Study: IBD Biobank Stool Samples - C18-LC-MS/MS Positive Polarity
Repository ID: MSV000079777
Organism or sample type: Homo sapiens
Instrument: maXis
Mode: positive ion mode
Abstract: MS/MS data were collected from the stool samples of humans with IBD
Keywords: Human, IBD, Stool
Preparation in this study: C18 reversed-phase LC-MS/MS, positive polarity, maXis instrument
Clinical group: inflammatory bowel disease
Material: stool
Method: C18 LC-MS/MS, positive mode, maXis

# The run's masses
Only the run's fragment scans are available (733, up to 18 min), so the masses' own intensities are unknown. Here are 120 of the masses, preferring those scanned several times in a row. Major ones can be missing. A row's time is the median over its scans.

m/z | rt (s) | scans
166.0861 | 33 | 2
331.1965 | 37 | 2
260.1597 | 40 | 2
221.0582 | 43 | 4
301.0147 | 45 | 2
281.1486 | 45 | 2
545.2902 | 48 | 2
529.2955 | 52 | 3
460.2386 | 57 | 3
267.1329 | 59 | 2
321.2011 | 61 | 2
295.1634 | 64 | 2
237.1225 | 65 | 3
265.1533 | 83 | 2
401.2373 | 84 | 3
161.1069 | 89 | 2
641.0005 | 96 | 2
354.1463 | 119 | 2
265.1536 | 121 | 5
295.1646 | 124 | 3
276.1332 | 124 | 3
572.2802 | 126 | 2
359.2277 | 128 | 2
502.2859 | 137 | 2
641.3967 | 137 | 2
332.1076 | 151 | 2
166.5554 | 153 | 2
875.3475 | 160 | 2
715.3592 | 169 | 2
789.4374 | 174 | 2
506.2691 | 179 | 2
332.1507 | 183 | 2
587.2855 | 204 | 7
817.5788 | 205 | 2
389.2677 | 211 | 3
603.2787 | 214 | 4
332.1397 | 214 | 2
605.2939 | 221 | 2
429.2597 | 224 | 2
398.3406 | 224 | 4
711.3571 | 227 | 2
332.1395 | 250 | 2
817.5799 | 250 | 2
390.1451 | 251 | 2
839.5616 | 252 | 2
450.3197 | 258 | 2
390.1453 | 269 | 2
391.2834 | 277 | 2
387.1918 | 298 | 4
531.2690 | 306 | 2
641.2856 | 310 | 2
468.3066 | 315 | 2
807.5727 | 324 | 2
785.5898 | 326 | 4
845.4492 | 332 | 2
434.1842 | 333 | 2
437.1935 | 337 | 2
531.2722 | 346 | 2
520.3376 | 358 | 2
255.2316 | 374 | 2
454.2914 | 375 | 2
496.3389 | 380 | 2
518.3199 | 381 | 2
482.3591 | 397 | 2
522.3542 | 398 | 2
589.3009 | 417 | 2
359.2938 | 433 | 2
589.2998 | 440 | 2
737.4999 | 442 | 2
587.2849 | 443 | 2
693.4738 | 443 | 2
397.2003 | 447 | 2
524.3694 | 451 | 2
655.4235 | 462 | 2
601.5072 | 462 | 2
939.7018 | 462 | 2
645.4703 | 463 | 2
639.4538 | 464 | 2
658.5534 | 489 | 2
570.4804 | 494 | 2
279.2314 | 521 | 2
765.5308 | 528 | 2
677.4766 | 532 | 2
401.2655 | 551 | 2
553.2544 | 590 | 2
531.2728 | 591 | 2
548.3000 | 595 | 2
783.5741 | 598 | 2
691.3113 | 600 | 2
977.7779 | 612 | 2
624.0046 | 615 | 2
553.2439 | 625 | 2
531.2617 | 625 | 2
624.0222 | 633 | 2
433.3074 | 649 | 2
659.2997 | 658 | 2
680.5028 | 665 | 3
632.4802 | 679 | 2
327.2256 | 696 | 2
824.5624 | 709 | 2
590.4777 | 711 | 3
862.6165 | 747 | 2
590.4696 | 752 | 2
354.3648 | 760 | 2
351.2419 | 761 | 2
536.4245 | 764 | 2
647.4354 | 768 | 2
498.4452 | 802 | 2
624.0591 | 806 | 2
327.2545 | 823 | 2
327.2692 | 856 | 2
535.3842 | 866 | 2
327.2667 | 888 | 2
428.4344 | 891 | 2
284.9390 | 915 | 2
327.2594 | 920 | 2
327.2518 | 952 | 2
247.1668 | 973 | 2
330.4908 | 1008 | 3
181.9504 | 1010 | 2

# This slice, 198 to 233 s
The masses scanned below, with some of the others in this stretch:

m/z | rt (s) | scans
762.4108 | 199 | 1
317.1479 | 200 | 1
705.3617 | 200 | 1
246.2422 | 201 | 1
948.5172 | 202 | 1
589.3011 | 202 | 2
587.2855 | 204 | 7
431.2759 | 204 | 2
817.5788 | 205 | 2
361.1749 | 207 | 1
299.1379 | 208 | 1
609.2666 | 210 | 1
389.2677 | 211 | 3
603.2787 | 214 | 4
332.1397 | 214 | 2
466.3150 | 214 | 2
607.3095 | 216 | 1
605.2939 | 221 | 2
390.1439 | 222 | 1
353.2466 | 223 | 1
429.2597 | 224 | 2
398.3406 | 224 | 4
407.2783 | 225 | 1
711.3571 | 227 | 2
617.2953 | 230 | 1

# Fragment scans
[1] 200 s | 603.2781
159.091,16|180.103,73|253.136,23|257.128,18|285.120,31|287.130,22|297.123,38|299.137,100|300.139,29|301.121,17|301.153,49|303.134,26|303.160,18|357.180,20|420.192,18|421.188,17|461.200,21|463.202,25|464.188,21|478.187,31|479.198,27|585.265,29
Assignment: Precursor loses H2O to 585.265. By mass alone: 159.091 C10H11N2+. Possible markers: 159.091 (tryptophan immonium). Formula: undetermined. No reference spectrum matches.

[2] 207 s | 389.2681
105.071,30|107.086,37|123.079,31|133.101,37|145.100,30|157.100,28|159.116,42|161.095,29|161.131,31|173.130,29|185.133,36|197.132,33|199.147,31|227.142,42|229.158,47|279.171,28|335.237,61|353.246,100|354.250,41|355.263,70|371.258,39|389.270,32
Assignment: The ion is C24H37O4+. (p = 1.00).
Peak assignments: 107.086: C8H11+ | 123.079: C8H11O+ | 133.101: C10H13+ | 145.100: C11H13+ | 157.100: C12H13+ | 159.116: C12H15+ | 161.095: C11H13O+ | 197.132: C15H17+ | 199.147: C15H19+ | 227.142: C16H19O+ | 229.158: C16H21O+ | 335.237: C24H31O+ (3 H2O lost) | 353.246: C24H33O2+ (2 H2O lost) | 371.258: C24H35O3+ (H2O lost) | 389.270: precursor

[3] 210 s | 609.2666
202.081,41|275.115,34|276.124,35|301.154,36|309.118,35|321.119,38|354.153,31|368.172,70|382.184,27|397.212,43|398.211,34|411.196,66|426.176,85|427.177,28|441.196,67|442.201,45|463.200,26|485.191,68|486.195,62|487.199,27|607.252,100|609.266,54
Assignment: C33H38N4NaO6+; most likely C33H38N4O6 as [M+Na]+. No structure assigned. Another ion of the same compound would help confirm this. (p = 0.81).
Peak assignments: 202.081: C7H12N3O4+ | 276.124: C18H16N2O+• | 309.118: C13H17N4O5+ | 368.172: C22H23N3NaO+ | 398.211: C27H28NO2+ | 426.176: C24H25N3NaO3+ | 442.201: C28H28NO4+ | 463.200: C30H27N2O3+ | 485.191: C28H30NaO6+ | 486.195: C32H26N2O3+• | 609.266: precursor

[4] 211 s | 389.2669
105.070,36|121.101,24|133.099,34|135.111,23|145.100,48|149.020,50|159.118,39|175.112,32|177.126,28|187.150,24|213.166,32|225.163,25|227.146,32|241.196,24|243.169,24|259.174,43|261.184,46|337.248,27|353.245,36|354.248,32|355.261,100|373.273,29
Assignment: The ion is C24H37O4+.

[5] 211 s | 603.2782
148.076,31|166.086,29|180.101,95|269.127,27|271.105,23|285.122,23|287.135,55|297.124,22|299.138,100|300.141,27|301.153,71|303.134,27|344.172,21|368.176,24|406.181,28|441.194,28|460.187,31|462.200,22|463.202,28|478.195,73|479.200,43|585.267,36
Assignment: Tentative composition C33H39N4O7+. A better scan would help confirm this. (p = 0.61).
Peak assignments: 148.076: C9H10NO+ | 166.086: C9H12NO2+ | 180.101: C10H14NO2+ | 269.127: C16H17N2O2+ | 271.105: C15H15N2O3+ | 285.122: C16H17N2O3+ | 297.124: C20H15N3+• | 299.138: C17H19N2O3+ | 301.153: C17H21N2O3+ | 303.134: C16H19N2O4+ | 344.172: C19H24N2O4+• | 406.181: C28H24NO2+ | 441.194: C31H25N2O+ | 462.200: C26H28N3O5+ | 463.202: C30H27N2O3+ | 478.195: C26H28N3O6+ | 585.267: C33H37N4O6+ (H2O lost)

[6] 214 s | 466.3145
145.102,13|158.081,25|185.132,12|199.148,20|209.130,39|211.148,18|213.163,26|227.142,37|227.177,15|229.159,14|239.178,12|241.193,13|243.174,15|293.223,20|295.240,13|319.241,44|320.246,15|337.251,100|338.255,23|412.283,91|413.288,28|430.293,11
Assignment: Formula C26H43NO6, ion [M+H]+. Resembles glycocholic acid (CC(CCC(=O)NCC(=O)O)C1CCC2C3C(O)CC4CC(O)CCC4(C)C3CC(O)C12C) but not peak for peak; possibly an isomer.
Peak assignments: 145.102: C11H13+ | 158.081: C7H12NO3+ | 185.132: C14H17+ | 199.148: C15H19+ | 209.130: C16H17+ | 211.148: C16H19+ | 213.163: C16H21+ | 227.142: C16H19O+ | 229.159: C16H21O+ | 239.178: C18H23+ | 241.193: C18H25+ | 243.174: C17H23O+ | 319.241: C24H31+ | 337.251: C24H33O+ | 412.283: C26H38NO3+ (3 H2O lost)

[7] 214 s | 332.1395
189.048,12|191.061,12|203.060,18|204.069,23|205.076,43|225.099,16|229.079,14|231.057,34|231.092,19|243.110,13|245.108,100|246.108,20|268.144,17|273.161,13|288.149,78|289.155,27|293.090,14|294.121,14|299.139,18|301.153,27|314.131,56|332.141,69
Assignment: C17H19FN3O3+; most likely C17H18FN3O3 as [M+H]+. No structure assigned. (p = 1.00).
Peak assignments: 191.061: C10H8FN2O+ | 204.069: C11H9FN2O+• | 205.076: C11H10FN2O+ | 231.057: C12H8FN2O2+ | 245.108: C14H14FN2O+ (C3H5NO2 lost) | 288.149: C16H19FN3O+ (CO2 lost) | 294.121: C17H16N3O2+ | 299.139: C17H19N2O3+ (FN lost) | 332.141: precursor

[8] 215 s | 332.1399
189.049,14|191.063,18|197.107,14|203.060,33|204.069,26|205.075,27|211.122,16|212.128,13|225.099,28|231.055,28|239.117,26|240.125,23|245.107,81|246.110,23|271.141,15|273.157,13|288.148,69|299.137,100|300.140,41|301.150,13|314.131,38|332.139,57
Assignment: C17H19FN3O3+; most likely C17H18FN3O3 as [M+H]+. No structure assigned. (p = 1.00). Class: Quinolines and derivatives.
Peak assignments: 211.122: C14H15N2+ | 231.055: C12H8FN2O2+ | 288.148: C16H19FN3O+ (CO2 lost) | 299.137: C17H19N2O3+ (FN lost) | 314.131: C17H17FN3O2+ (H2O lost) | 332.139: precursor

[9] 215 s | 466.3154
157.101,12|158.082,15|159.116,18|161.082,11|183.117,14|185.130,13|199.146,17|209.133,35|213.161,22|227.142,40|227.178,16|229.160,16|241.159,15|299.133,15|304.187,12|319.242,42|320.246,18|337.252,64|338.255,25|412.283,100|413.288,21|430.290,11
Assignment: [M+H]+ of C26H43NO6. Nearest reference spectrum glycocholic acid, CC(CCC(=O)NCC(=O)O)C1CCC2C3C(O)CC4CC(O)CCC4(C)C3CC(O)C12C; the fit is partial, so an isomer is as likely. Ambiguous: glycohyocholic acid (CC(CCC(=O)NCC(=O)O)C1CCC2C3C(O)C(O)C4CC(O)CCC4(C)C3CCC12C) fits too.
Peak assignments: 157.101: C12H13+ | 159.116: C12H15+ | 183.117: C14H15+ | 209.133: C16H17+ | 227.142: C16H19O+ | 241.159: C17H21O+ | 319.242: C24H31+ | 337.252: C24H33O+ | 412.283: C26H38NO3+ (3 H2O lost)

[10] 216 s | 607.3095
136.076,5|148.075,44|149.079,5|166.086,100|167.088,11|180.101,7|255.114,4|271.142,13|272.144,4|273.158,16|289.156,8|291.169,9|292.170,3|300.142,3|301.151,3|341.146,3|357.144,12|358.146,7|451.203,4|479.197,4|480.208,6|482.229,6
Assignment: C33H43N4O7+; most likely C33H42N4O7 as [M+H]+. No structure assigned. (p = 0.72). Class: Tetrapyrroles and derivatives.
Peak assignments: 148.075: C9H10NO+ | 166.086: C9H12NO2+ | 180.101: C10H14NO2+ | 255.114: C20H15+ | 271.142: C16H19N2O2+ | 273.158: C16H21N2O2+ | 291.169: C16H23N2O3+ | 357.144: C19H21N2O5+

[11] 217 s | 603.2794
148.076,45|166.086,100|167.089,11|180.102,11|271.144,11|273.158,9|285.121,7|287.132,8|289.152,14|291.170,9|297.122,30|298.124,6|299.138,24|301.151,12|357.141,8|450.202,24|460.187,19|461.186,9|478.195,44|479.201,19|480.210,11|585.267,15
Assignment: Tentative composition C33H39N4O7+. (p = 0.80).
Peak assignments: 148.076: C9H10NO+ | 166.086: C9H12NO2+ | 180.102: C10H14NO2+ | 271.144: C16H19N2O2+ | 273.158: C16H21N2O2+ | 285.121: C16H17N2O3+ | 289.152: C16H21N2O3+ | 291.170: C16H23N2O3+ | 297.122: C17H17N2O3+ | 299.138: C17H19N2O3+ | 357.141: C19H21N2O5+ | 450.202: C25H28N3O5+ | 461.186: C30H25N2O3+ | 478.195: C26H28N3O6+ | 479.201: C26H29N3O6+• | 480.210: C26H30N3O6+ | 585.267: C33H37N4O6+ (H2O lost)

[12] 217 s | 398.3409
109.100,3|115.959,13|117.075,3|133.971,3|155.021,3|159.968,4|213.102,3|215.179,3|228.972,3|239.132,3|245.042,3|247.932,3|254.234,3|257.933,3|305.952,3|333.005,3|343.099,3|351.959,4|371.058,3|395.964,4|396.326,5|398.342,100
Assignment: Tentative composition C27H44NO+.

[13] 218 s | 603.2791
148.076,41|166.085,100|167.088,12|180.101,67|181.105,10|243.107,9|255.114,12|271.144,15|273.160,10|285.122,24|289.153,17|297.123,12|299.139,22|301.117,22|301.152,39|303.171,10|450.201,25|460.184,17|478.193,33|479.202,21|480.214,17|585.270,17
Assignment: C33H39N4O7+; most likely C33H38N4O7 as [M+H]+. No structure assigned. (p = 0.74). Class: Tetrapyrroles and derivatives.
Peak assignments: 148.076: C9H10NO+ | 166.085: C9H12NO2+ | 180.101: C10H14NO2+ | 243.107: C9H15N4O4+ | 271.144: C16H19N2O2+ | 273.160: C16H21N2O2+ | 285.122: C16H17N2O3+ | 289.153: C16H21N2O3+ | 297.123: C17H17N2O3+ | 299.139: C17H19N2O3+ | 301.117: C16H17N2O4+ | 301.152: C17H21N2O3+ | 303.171: C20H21N3+• | 450.201: C25H28N3O5+ | 460.184: C26H26N3O5+ | 478.193: C26H28N3O6+ | 479.202: C28H31O7+ | 585.270: C33H37N4O6+ (H2O lost)

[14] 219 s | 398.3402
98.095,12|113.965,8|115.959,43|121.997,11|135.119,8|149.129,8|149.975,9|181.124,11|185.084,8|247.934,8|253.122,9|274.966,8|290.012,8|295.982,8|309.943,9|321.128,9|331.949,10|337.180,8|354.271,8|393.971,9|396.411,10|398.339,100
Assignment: Tentative composition C27H44NO+. A better scan would help confirm this.

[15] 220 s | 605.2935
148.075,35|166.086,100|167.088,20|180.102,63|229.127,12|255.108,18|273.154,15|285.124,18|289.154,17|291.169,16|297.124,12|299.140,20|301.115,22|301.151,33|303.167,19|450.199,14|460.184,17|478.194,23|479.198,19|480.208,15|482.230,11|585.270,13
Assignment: Tentative composition C25H45N6O9S+. This spectrum alone may not be enough to confirm it. (p = 0.55).
Peak assignments: 148.075: C9H10NO+ | 166.086: C9H12NO2+ | 180.102: C10H14NO2+ | 229.127: C9H17N4O3+ | 289.154: C16H21N2O3+ | 291.169: C16H23N2O3+ | 301.115: C8H21N4O6S+ | 450.199: C17H32N5O7S+ | 460.184: C18H30N5O7S+ | 478.194: C18H32N5O8S+ | 480.208: C18H34N5O8S+ | 482.230: C23H36N3O6S+

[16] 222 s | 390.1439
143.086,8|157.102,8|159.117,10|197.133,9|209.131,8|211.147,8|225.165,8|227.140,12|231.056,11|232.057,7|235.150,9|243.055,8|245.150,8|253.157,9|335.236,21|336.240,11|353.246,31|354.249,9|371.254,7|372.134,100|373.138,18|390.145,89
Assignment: Precursor loses H2O to 372.134. By mass alone: 143.086 C11H11+. Formula: undetermined. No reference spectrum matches.

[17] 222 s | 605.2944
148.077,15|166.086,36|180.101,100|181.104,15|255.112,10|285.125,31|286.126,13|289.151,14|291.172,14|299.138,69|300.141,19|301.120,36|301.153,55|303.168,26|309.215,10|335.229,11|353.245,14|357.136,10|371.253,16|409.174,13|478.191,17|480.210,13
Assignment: Tentative composition C33H41N4O7+. (p = 0.54).
Peak assignments: 166.086: C9H12NO2+ | 180.101: C10H14NO2+ | 255.112: C15H15N2O2+ | 291.172: C21H23O+ | 299.138: C17H19N2O3+ | 301.120: C21H17O2+ | 301.153: C17H21N2O3+ | 303.168: C17H23N2O3+ | 309.215: C17H29N2O3+ | 353.245: C24H33O2+ | 357.136: C23H19NO3+• | 409.174: C23H25N2O5+ | 480.210: C26H30N3O6+

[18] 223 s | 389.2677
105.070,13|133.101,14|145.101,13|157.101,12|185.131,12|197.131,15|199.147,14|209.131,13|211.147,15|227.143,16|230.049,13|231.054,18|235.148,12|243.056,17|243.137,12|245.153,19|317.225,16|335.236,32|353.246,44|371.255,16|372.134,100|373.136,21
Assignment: The ion is C24H37O4+. (p = 1.00).
Candidates, with the chance of each: 3,12-Diketocholanic acid, CC(CCC(=O)O)C1CCC2C3CCC4CC(=O)CCC4(C)C3CC(=O)C12C as [M+H]+ (7%) | CC(CCC(=O)O)C1CCC2C3C(O)C(O)C4CC(O)CCC4(C)C3CC(O)C12C as [M+H-2H2O]+ (5%) | not listed (88%)
Peak assignments: 105.070: C8H9+ | 133.101: C10H13+ | 145.101: C11H13+ | 157.101: C12H13+ | 185.131: C14H17+ | 197.131: C15H17+ | 199.147: C15H19+ | 209.131: C16H17+ | 211.147: C16H19+ | 227.143: C16H19O+ | 243.137: C16H19O2+ | 245.153: C16H21O2+ | 317.225: C24H29+ | 335.236: C24H31O+ (3 H2O lost) | 353.246: C24H33O2+ (2 H2O lost) | 371.255: C24H35O3+ (H2O lost)

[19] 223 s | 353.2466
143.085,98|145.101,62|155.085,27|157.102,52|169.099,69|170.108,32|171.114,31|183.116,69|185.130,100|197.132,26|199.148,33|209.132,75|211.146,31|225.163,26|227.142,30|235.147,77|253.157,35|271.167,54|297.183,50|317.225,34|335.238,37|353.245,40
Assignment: The ion is C24H33O2+. May be an in-source fragment. (p = 1.00).
Peak assignments: 143.085: C11H11+ | 145.101: C11H13+ | 155.085: C12H11+ | 170.108: C13H14+• | 183.116: C14H15+ | 197.132: C15H17+ | 199.148: C15H19+ | 209.132: C16H17+ | 225.163: C17H21+ | 227.142: C16H19O+ | 235.147: C18H19+ | 253.157: C18H21O+ | 271.167: C18H23O2+ (C6H10 lost) | 297.183: C20H25O2+ (C4H8 lost) | 317.225: C24H29+ (2 H2O lost) | 353.245: precursor

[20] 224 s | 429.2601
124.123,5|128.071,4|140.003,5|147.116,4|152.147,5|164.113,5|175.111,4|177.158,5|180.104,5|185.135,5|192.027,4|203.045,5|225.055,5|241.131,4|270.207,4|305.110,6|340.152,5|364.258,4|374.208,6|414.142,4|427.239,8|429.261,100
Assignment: Tentative composition C24H38NaO5+. A better scan would help confirm this.

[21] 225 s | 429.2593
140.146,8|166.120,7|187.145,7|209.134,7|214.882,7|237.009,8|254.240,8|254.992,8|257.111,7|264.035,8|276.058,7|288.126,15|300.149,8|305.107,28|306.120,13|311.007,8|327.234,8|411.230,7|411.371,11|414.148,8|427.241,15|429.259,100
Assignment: Tentative composition C24H38NaO5+. A better scan would help confirm this.

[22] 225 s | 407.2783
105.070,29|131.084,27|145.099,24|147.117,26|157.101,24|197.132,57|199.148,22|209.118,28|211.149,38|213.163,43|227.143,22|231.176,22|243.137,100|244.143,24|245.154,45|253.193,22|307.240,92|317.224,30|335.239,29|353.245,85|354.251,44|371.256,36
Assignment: Tentative: 3-alpha-7-beta-12-keto (C24H38O5, [M+H]+), CC(CCC(=O)O)C1CCC2C3C(O)CC4CC(O)CCC4(C)C3CC(=O)C12C, or a close isomer.
Peak assignments: 105.070: C8H9+ | 131.084: C10H11+ | 147.117: C11H15+ | 157.101: C12H13+ | 197.132: C15H17+ | 199.148: C15H19+ | 213.163: C16H21+ | 245.154: C16H21O2+ | 307.240: C23H31+ | 317.224: C24H29+ | 353.245: C24H33O2+ (3 H2O lost) | 371.256: C24H35O3+ (2 H2O lost)

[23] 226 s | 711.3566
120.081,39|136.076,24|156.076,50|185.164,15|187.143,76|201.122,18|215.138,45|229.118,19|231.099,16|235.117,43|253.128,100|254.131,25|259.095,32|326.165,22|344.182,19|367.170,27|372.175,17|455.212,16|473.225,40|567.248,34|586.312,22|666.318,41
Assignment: By mass alone: 156.076 C6H10N3O2+, 136.076 C8H10NO+, 120.081 C8H10N+. Possible markers: 136.076 (tyrosine immonium), 120.081 (phenylalanine immonium). Formula: undetermined. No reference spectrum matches.

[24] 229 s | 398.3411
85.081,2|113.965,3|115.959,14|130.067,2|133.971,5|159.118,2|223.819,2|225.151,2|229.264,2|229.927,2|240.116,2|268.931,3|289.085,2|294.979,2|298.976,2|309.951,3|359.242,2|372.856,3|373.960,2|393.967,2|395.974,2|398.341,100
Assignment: Tentative composition C27H44NO+. A better scan would help confirm this.

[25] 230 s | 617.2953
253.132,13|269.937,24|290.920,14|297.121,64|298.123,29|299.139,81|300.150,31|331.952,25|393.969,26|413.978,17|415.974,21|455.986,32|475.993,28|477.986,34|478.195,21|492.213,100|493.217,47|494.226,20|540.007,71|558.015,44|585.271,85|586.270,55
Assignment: Tentative composition C34H41N4O7+. (p = 0.54).
Peak assignments: 253.132: C16H17N2O+ | 297.121: C17H17N2O3+ | 299.139: C17H19N2O3+ | 478.195: C26H28N3O6+ | 494.226: C27H32N3O6+ | 585.271: C33H37N4O6+ (CH4O lost)

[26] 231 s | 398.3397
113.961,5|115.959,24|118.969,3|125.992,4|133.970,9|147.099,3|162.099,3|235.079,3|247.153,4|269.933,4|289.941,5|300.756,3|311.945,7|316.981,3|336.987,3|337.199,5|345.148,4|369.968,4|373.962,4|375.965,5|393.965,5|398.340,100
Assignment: Tentative composition C27H44NO+. A better scan would help confirm this.

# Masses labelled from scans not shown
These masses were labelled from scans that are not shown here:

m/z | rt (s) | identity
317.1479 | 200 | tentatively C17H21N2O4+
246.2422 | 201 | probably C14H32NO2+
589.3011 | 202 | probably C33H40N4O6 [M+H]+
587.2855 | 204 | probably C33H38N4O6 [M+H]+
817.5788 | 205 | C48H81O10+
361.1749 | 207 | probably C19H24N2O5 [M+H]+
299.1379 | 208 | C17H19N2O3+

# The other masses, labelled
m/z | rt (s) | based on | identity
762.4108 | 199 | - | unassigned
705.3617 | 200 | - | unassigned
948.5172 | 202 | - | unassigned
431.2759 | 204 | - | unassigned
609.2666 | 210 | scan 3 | probably C33H38N4O6 [M+Na]+
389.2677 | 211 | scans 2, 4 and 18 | C24H37O4+
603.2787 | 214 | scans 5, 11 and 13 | probably C33H38N4O7 [M+H]+
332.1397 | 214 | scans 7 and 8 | probably C17H18FN3O3 [M+H]+
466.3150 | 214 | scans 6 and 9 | tentatively glycocholic acid or an isomer, C26H43NO6 [M+H]+
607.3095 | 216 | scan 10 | probably C33H42N4O7 [M+H]+
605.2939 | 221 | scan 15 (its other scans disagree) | tentatively C25H45N6O9S+
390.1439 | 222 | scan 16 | unassigned
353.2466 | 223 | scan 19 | C24H33O2+
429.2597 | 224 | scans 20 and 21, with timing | probably [M+Na]+ of the molecule that gives 407.2783 (tentatively 3-alpha-7-beta-12-keto or an isomer)
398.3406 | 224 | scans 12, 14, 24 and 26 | tentatively C27H44NO+
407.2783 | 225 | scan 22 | tentatively 3-alpha-7-beta-12-keto or an isomer, C24H38O5 [M+H]+
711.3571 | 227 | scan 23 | unassigned
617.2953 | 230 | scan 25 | tentatively C34H41N4O7+

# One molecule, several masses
- At 225 s, 2 masses probably come from one molecule, tentatively 3-alpha-7-beta-12-keto or an isomer (C24H38O5): 407.2783 [M+H]+ and 429.2597 [M+Na]+.